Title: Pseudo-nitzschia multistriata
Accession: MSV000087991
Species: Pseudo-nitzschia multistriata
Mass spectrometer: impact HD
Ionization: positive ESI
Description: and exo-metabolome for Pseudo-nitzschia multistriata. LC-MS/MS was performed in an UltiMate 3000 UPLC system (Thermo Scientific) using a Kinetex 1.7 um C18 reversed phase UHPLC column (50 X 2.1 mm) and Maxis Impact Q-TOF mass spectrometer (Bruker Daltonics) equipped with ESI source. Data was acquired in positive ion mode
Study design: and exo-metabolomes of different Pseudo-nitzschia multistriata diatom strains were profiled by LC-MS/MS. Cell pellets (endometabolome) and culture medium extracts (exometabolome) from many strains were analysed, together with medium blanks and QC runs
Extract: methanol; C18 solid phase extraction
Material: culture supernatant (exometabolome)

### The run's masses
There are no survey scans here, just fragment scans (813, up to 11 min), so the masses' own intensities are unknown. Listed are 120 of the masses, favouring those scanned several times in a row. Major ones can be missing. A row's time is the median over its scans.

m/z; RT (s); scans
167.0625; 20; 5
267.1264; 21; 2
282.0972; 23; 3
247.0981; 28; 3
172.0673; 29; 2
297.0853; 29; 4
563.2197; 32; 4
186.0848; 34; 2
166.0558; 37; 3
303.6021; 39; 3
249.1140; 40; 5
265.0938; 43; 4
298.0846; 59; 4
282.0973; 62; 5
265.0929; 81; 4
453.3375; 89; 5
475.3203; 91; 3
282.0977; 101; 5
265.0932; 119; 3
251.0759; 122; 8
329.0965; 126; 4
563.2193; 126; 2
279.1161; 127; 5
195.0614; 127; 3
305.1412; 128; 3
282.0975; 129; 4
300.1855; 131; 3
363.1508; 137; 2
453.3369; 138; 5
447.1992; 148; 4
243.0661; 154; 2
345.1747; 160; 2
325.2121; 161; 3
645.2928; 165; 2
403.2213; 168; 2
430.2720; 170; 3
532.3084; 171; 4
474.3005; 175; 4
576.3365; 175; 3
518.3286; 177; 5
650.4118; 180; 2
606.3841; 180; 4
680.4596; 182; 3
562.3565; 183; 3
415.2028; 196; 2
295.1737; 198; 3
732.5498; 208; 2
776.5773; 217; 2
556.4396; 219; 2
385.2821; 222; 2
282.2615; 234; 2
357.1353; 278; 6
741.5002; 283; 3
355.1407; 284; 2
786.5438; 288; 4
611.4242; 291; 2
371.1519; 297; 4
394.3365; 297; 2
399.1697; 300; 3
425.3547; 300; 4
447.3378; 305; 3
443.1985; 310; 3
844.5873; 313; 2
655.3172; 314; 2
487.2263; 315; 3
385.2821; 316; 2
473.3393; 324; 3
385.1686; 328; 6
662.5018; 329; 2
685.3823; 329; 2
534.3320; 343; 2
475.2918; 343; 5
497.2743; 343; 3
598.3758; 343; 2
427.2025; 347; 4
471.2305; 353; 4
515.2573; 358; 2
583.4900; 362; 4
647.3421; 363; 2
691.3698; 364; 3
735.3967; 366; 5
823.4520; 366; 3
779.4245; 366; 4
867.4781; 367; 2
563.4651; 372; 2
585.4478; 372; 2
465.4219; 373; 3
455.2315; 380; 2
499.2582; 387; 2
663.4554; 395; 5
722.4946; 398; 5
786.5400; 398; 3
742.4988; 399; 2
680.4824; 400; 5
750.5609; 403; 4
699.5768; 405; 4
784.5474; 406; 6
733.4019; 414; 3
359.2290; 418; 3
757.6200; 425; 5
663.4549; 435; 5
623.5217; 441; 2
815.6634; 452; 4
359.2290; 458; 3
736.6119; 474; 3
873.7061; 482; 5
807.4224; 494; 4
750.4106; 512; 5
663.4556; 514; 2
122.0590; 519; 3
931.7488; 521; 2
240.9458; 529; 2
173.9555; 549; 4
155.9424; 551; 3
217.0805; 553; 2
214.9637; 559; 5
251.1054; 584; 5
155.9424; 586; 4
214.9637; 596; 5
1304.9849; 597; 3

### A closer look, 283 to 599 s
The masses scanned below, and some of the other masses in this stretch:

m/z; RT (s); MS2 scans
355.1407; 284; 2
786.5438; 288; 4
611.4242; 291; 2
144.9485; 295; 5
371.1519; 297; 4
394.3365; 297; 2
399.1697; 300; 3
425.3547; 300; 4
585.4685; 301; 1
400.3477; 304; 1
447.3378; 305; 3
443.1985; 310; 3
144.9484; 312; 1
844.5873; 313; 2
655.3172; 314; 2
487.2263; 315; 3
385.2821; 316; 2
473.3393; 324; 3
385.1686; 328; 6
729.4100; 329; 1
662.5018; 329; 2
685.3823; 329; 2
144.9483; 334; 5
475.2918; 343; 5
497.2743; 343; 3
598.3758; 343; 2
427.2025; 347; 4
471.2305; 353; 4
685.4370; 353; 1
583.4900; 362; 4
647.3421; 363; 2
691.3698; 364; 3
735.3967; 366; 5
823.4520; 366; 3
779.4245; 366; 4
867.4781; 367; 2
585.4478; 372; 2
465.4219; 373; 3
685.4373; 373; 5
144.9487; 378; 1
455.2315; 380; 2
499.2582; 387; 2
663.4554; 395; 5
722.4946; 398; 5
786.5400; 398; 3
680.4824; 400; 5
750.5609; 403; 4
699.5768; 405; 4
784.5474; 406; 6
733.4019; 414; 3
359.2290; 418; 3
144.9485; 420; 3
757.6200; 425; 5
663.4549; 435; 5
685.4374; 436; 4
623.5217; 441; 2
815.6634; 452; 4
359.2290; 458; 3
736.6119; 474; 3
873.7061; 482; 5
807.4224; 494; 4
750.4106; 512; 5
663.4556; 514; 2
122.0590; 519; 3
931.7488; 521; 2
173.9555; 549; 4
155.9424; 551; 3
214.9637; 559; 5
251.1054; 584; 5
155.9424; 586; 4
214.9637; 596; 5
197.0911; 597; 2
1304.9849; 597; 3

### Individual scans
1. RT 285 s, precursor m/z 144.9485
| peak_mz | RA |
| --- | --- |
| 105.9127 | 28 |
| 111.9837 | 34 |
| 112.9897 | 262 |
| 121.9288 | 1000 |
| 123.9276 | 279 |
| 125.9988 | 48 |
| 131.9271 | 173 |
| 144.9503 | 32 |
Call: Reads as inorganic or metal-containing ion.

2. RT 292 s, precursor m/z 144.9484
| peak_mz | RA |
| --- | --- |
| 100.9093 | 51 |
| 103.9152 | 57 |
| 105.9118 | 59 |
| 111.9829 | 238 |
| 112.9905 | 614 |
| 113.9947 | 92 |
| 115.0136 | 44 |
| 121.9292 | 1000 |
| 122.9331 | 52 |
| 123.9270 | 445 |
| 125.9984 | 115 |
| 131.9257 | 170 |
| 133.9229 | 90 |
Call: Reads as inorganic or metal-containing ion.

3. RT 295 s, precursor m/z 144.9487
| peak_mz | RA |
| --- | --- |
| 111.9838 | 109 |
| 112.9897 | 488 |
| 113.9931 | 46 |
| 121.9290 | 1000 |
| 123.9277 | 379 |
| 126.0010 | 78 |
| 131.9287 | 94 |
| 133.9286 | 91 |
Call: Reads as inorganic or metal-containing ion.

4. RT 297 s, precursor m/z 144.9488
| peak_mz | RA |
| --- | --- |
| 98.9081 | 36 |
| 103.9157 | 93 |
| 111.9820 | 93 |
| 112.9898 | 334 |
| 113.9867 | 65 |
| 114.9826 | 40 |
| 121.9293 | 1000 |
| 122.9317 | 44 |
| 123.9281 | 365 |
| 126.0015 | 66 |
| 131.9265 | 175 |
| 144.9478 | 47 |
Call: Reads as inorganic or metal-containing ion.

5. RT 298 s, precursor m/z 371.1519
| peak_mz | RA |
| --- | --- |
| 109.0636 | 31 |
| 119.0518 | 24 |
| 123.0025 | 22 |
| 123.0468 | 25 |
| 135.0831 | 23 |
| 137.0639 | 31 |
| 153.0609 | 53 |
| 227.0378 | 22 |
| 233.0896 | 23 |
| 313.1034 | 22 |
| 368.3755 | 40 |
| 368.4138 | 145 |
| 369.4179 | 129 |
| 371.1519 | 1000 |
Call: Not annotated.

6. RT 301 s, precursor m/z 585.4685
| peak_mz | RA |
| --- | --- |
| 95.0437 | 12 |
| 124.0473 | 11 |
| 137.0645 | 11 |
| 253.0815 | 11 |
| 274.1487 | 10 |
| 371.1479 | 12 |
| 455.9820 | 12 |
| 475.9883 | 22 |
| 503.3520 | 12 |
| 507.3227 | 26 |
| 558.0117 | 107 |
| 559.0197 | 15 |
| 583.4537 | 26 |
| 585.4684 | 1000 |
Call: Unknown.

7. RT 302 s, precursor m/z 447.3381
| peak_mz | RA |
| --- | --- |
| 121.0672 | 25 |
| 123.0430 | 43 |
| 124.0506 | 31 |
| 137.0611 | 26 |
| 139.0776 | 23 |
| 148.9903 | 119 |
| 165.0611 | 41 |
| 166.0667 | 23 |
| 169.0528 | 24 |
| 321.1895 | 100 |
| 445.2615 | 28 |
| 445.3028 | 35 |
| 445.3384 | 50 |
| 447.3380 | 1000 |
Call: Low-mass fragments fit 124.0506 C5H6N3O+.

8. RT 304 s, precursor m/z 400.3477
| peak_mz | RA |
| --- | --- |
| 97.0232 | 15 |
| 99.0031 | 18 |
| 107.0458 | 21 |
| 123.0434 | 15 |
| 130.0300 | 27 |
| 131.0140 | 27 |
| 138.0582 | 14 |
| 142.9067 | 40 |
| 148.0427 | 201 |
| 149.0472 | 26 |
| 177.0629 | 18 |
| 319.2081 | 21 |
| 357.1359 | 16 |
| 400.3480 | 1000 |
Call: Unassigned.

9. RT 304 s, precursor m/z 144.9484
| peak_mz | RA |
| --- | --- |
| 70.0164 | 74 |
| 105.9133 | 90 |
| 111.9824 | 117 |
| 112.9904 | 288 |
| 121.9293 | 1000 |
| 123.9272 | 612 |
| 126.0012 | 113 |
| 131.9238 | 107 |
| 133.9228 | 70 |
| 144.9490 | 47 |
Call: Reads as inorganic or metal-containing ion.

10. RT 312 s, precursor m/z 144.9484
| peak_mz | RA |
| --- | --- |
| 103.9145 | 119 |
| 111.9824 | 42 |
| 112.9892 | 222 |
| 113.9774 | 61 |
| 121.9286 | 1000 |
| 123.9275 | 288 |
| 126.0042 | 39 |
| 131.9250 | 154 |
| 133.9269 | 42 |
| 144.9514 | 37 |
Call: Reads as inorganic or metal-containing ion.

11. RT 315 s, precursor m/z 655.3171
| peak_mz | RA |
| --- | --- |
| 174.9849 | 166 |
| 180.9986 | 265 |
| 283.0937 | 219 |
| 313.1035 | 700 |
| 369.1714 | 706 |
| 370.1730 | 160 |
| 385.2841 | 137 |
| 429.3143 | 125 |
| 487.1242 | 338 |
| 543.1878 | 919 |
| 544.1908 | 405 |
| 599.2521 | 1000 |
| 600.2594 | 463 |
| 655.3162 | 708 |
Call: Precursor loses C4H8 to 599.2521.

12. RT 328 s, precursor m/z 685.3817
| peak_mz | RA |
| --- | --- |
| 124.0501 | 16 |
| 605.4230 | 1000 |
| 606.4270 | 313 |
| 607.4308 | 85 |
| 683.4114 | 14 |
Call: Ion C30H62NaO13S+, likely [M+Na]+ of C30H62O13S; structure open.
Annotated peaks: 605.4230: C30H62NaO10+
Possible structures for C30H62O13S [M+Na]+ (probability): CCCCCCCCCCCCOCCOCCOCCOCCOCCOCCOCCOCCOCCOS(=O)(=O)O 0.48; something else 0.52

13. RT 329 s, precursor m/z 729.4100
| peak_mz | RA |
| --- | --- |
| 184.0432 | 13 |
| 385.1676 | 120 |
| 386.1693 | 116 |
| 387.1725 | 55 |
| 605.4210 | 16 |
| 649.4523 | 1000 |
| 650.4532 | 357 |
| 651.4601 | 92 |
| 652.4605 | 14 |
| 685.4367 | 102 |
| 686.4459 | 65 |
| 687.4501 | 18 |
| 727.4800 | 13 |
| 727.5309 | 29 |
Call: Ion formula probably C32H66NaO14S+. This scan alone may not settle the call.

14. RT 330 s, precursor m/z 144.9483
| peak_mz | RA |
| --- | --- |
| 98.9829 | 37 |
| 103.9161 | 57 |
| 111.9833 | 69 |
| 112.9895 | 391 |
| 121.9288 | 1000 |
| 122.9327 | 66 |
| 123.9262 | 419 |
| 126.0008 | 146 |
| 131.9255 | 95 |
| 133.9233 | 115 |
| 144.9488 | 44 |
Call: Reads as inorganic or metal-containing ion.

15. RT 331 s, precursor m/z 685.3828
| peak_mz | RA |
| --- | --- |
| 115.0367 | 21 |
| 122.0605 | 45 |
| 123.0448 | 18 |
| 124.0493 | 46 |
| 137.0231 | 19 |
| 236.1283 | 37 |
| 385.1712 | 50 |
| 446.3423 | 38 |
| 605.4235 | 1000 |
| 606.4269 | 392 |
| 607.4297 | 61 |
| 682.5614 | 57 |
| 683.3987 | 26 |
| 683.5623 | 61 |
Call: Ion C30H62NaO13S+, likely [M+Na]+ of C30H62O13S; structure open.
Annotated peaks: 385.1712: C15H29O11+; 605.4235: C30H62NaO10+
Possible structures for C30H62O13S [M+Na]+ (probability): CCCCCCCCCCCCOCCOCCOCCOCCOCCOCCOCCOCCOCCOS(=O)(=O)O 0.48; something else 0.52

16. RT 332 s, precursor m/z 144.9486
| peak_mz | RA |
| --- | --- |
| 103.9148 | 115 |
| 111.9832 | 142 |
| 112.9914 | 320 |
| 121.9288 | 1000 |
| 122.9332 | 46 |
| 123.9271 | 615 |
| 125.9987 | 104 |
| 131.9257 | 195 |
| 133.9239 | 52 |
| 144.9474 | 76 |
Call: Reads as inorganic or metal-containing ion.

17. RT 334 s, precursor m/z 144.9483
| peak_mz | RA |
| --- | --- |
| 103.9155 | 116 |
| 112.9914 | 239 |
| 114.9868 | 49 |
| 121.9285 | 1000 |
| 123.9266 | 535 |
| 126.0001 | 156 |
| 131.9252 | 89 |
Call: Reads as inorganic or metal-containing ion.

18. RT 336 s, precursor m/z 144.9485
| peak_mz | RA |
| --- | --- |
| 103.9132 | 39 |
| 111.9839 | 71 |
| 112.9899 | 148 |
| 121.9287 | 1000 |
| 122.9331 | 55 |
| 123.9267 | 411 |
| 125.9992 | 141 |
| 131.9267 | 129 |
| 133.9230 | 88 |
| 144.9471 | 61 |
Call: Reads as inorganic or metal-containing ion.

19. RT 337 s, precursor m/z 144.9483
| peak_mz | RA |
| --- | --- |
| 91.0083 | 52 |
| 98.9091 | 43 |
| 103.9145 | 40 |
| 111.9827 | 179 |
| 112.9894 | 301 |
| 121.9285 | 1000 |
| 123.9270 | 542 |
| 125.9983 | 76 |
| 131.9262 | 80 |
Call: Reads as inorganic or metal-containing ion.

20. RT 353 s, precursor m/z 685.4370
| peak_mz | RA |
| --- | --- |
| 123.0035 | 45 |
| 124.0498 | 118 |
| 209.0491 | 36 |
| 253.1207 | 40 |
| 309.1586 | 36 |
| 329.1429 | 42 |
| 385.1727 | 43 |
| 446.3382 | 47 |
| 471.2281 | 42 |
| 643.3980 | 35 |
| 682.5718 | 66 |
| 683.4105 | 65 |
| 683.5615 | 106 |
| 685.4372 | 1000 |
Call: Ion formula probably C42H63NaO4P+. Another ion of the same compound would help confirm this.

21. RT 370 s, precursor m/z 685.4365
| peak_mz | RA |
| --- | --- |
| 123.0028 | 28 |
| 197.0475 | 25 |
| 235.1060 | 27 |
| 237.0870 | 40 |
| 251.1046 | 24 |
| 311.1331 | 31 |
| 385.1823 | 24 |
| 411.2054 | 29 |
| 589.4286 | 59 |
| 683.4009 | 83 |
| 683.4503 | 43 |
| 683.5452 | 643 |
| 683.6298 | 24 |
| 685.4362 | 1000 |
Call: Ion formula C42H63NaO4P+; adduct and structure open. Another ion of the same compound would help confirm this.

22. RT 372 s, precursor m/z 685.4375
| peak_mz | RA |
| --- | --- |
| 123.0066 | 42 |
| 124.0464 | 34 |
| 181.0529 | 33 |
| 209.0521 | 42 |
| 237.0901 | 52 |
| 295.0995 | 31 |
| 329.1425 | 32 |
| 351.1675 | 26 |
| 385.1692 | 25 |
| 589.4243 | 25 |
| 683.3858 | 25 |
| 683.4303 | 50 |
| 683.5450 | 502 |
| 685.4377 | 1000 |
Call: Ion formula C42H63NaO4P+; adduct and structure open. Another ion of the same compound would help confirm this.

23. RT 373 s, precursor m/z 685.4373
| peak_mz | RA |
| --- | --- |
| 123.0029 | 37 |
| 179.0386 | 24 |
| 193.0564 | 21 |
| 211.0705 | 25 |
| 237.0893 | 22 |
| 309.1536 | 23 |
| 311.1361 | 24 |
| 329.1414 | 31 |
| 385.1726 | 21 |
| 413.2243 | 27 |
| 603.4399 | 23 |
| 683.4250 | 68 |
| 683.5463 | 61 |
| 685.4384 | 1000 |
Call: Ion formula C42H63NaO4P+; adduct and structure open. Another ion of the same compound would help confirm this.

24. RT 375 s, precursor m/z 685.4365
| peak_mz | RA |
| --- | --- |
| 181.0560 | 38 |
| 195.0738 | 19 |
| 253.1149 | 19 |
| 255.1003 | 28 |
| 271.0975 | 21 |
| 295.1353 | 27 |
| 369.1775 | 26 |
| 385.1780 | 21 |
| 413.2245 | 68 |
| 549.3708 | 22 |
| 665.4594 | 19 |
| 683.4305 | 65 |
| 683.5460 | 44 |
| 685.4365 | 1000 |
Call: Ion formula probably C42H63NaO4P+. Another ion of the same compound would help confirm this.

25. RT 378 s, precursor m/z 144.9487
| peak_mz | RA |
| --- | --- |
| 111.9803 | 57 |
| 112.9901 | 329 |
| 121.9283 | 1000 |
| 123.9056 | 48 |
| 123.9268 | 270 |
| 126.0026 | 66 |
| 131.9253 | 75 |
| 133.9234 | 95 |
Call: Reads as inorganic or metal-containing ion.

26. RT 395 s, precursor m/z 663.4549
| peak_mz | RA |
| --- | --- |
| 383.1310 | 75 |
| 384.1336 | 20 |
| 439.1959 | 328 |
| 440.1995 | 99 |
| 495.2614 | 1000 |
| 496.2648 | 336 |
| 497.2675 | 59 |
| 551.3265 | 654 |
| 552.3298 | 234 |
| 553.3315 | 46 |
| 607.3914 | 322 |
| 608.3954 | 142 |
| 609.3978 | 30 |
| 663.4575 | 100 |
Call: Ion formula C42H64O4P+; adduct and structure open. This scan alone may not settle the call.

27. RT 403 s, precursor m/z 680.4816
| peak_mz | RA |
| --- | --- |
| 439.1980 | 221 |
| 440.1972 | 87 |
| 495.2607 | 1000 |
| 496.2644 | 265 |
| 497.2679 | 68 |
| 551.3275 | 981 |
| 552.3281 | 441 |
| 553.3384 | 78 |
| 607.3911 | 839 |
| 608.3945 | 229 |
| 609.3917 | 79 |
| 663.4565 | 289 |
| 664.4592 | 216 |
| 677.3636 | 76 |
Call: Ion formula probably C42H67NO4P+.

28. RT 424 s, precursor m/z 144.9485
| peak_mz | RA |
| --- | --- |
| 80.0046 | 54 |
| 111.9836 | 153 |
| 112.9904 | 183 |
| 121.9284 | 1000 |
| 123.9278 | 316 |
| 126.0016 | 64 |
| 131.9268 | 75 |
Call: Reads as inorganic or metal-containing ion.

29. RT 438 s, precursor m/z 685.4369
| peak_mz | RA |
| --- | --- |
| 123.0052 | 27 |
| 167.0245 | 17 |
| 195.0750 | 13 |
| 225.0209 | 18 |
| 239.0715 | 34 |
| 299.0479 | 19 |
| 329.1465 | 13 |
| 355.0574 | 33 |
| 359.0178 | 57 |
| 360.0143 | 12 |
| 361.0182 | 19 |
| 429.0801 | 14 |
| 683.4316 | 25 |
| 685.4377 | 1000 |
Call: Ion formula C42H63NaO4P+; adduct and structure open. Another ion of the same compound would help confirm this.

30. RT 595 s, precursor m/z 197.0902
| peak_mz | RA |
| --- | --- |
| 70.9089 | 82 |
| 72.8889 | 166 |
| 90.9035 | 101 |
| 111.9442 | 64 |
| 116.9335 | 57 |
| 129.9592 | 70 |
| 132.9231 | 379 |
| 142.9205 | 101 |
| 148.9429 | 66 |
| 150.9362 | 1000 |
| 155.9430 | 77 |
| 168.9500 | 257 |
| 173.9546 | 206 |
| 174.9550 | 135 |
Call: Reads as inorganic or metal-containing ion.

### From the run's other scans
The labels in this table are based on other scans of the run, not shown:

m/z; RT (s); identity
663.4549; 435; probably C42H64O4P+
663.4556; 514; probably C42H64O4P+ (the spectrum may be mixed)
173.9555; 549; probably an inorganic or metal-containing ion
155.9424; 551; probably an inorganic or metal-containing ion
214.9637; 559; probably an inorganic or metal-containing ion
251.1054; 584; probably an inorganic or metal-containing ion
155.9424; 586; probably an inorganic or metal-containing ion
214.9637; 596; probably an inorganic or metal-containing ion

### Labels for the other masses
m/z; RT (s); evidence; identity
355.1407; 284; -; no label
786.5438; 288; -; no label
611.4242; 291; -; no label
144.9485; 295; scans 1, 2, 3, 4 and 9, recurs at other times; probably an inorganic or metal-containing ion (perhaps background, or a peak's tail)
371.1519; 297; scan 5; no label
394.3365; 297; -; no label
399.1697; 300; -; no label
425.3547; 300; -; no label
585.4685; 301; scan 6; no label
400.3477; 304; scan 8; no label
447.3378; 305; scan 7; no label
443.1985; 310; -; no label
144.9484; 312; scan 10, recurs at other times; probably an inorganic or metal-containing ion (perhaps background, or a peak's tail)
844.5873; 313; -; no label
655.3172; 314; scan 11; no label
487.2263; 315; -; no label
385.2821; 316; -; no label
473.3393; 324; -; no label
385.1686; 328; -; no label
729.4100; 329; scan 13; tentatively C32H66NaO14S+
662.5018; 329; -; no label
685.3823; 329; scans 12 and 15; probably C30H62O13S [M+Na]+
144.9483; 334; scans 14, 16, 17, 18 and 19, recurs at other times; probably an inorganic or metal-containing ion (perhaps background, or a peak's tail)
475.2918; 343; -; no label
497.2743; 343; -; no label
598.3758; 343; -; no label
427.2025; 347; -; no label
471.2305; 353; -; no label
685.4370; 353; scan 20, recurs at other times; tentatively C42H63NaO4P+ (perhaps background, or a peak's tail)
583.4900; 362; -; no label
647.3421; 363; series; probably an ethoxylated polymer, in a series 44.026 Da apart in neutral mass
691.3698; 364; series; probably an ethoxylated polymer, in a series 44.026 Da apart in neutral mass
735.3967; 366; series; probably an ethoxylated polymer, in a series 44.026 Da apart in neutral mass
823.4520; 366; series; probably an ethoxylated polymer, in a series 44.026 Da apart in neutral mass
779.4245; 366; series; probably an ethoxylated polymer, in a series 44.026 Da apart in neutral mass
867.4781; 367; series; probably an ethoxylated polymer, in a series 44.026 Da apart in neutral mass
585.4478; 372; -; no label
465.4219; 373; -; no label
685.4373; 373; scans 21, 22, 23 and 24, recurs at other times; probably C42H63NaO4P+ (perhaps background, or a peak's tail)
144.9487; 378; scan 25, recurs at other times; probably an inorganic or metal-containing ion (perhaps background, or a peak's tail)
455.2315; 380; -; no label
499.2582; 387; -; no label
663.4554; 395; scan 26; probably C42H64O4P+
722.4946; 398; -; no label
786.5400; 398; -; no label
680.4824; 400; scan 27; tentatively C42H67NO4P+
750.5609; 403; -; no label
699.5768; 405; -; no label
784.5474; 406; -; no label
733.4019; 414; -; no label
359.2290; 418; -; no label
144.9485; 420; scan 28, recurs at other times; probably an inorganic or metal-containing ion (perhaps background, or a peak's tail)
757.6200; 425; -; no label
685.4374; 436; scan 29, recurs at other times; probably C42H63NaO4P+ (perhaps background, or a peak's tail)
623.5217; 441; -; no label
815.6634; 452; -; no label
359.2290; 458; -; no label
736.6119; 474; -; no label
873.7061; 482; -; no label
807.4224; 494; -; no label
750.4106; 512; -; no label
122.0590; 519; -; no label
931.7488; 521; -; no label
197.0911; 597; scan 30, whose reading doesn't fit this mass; no label
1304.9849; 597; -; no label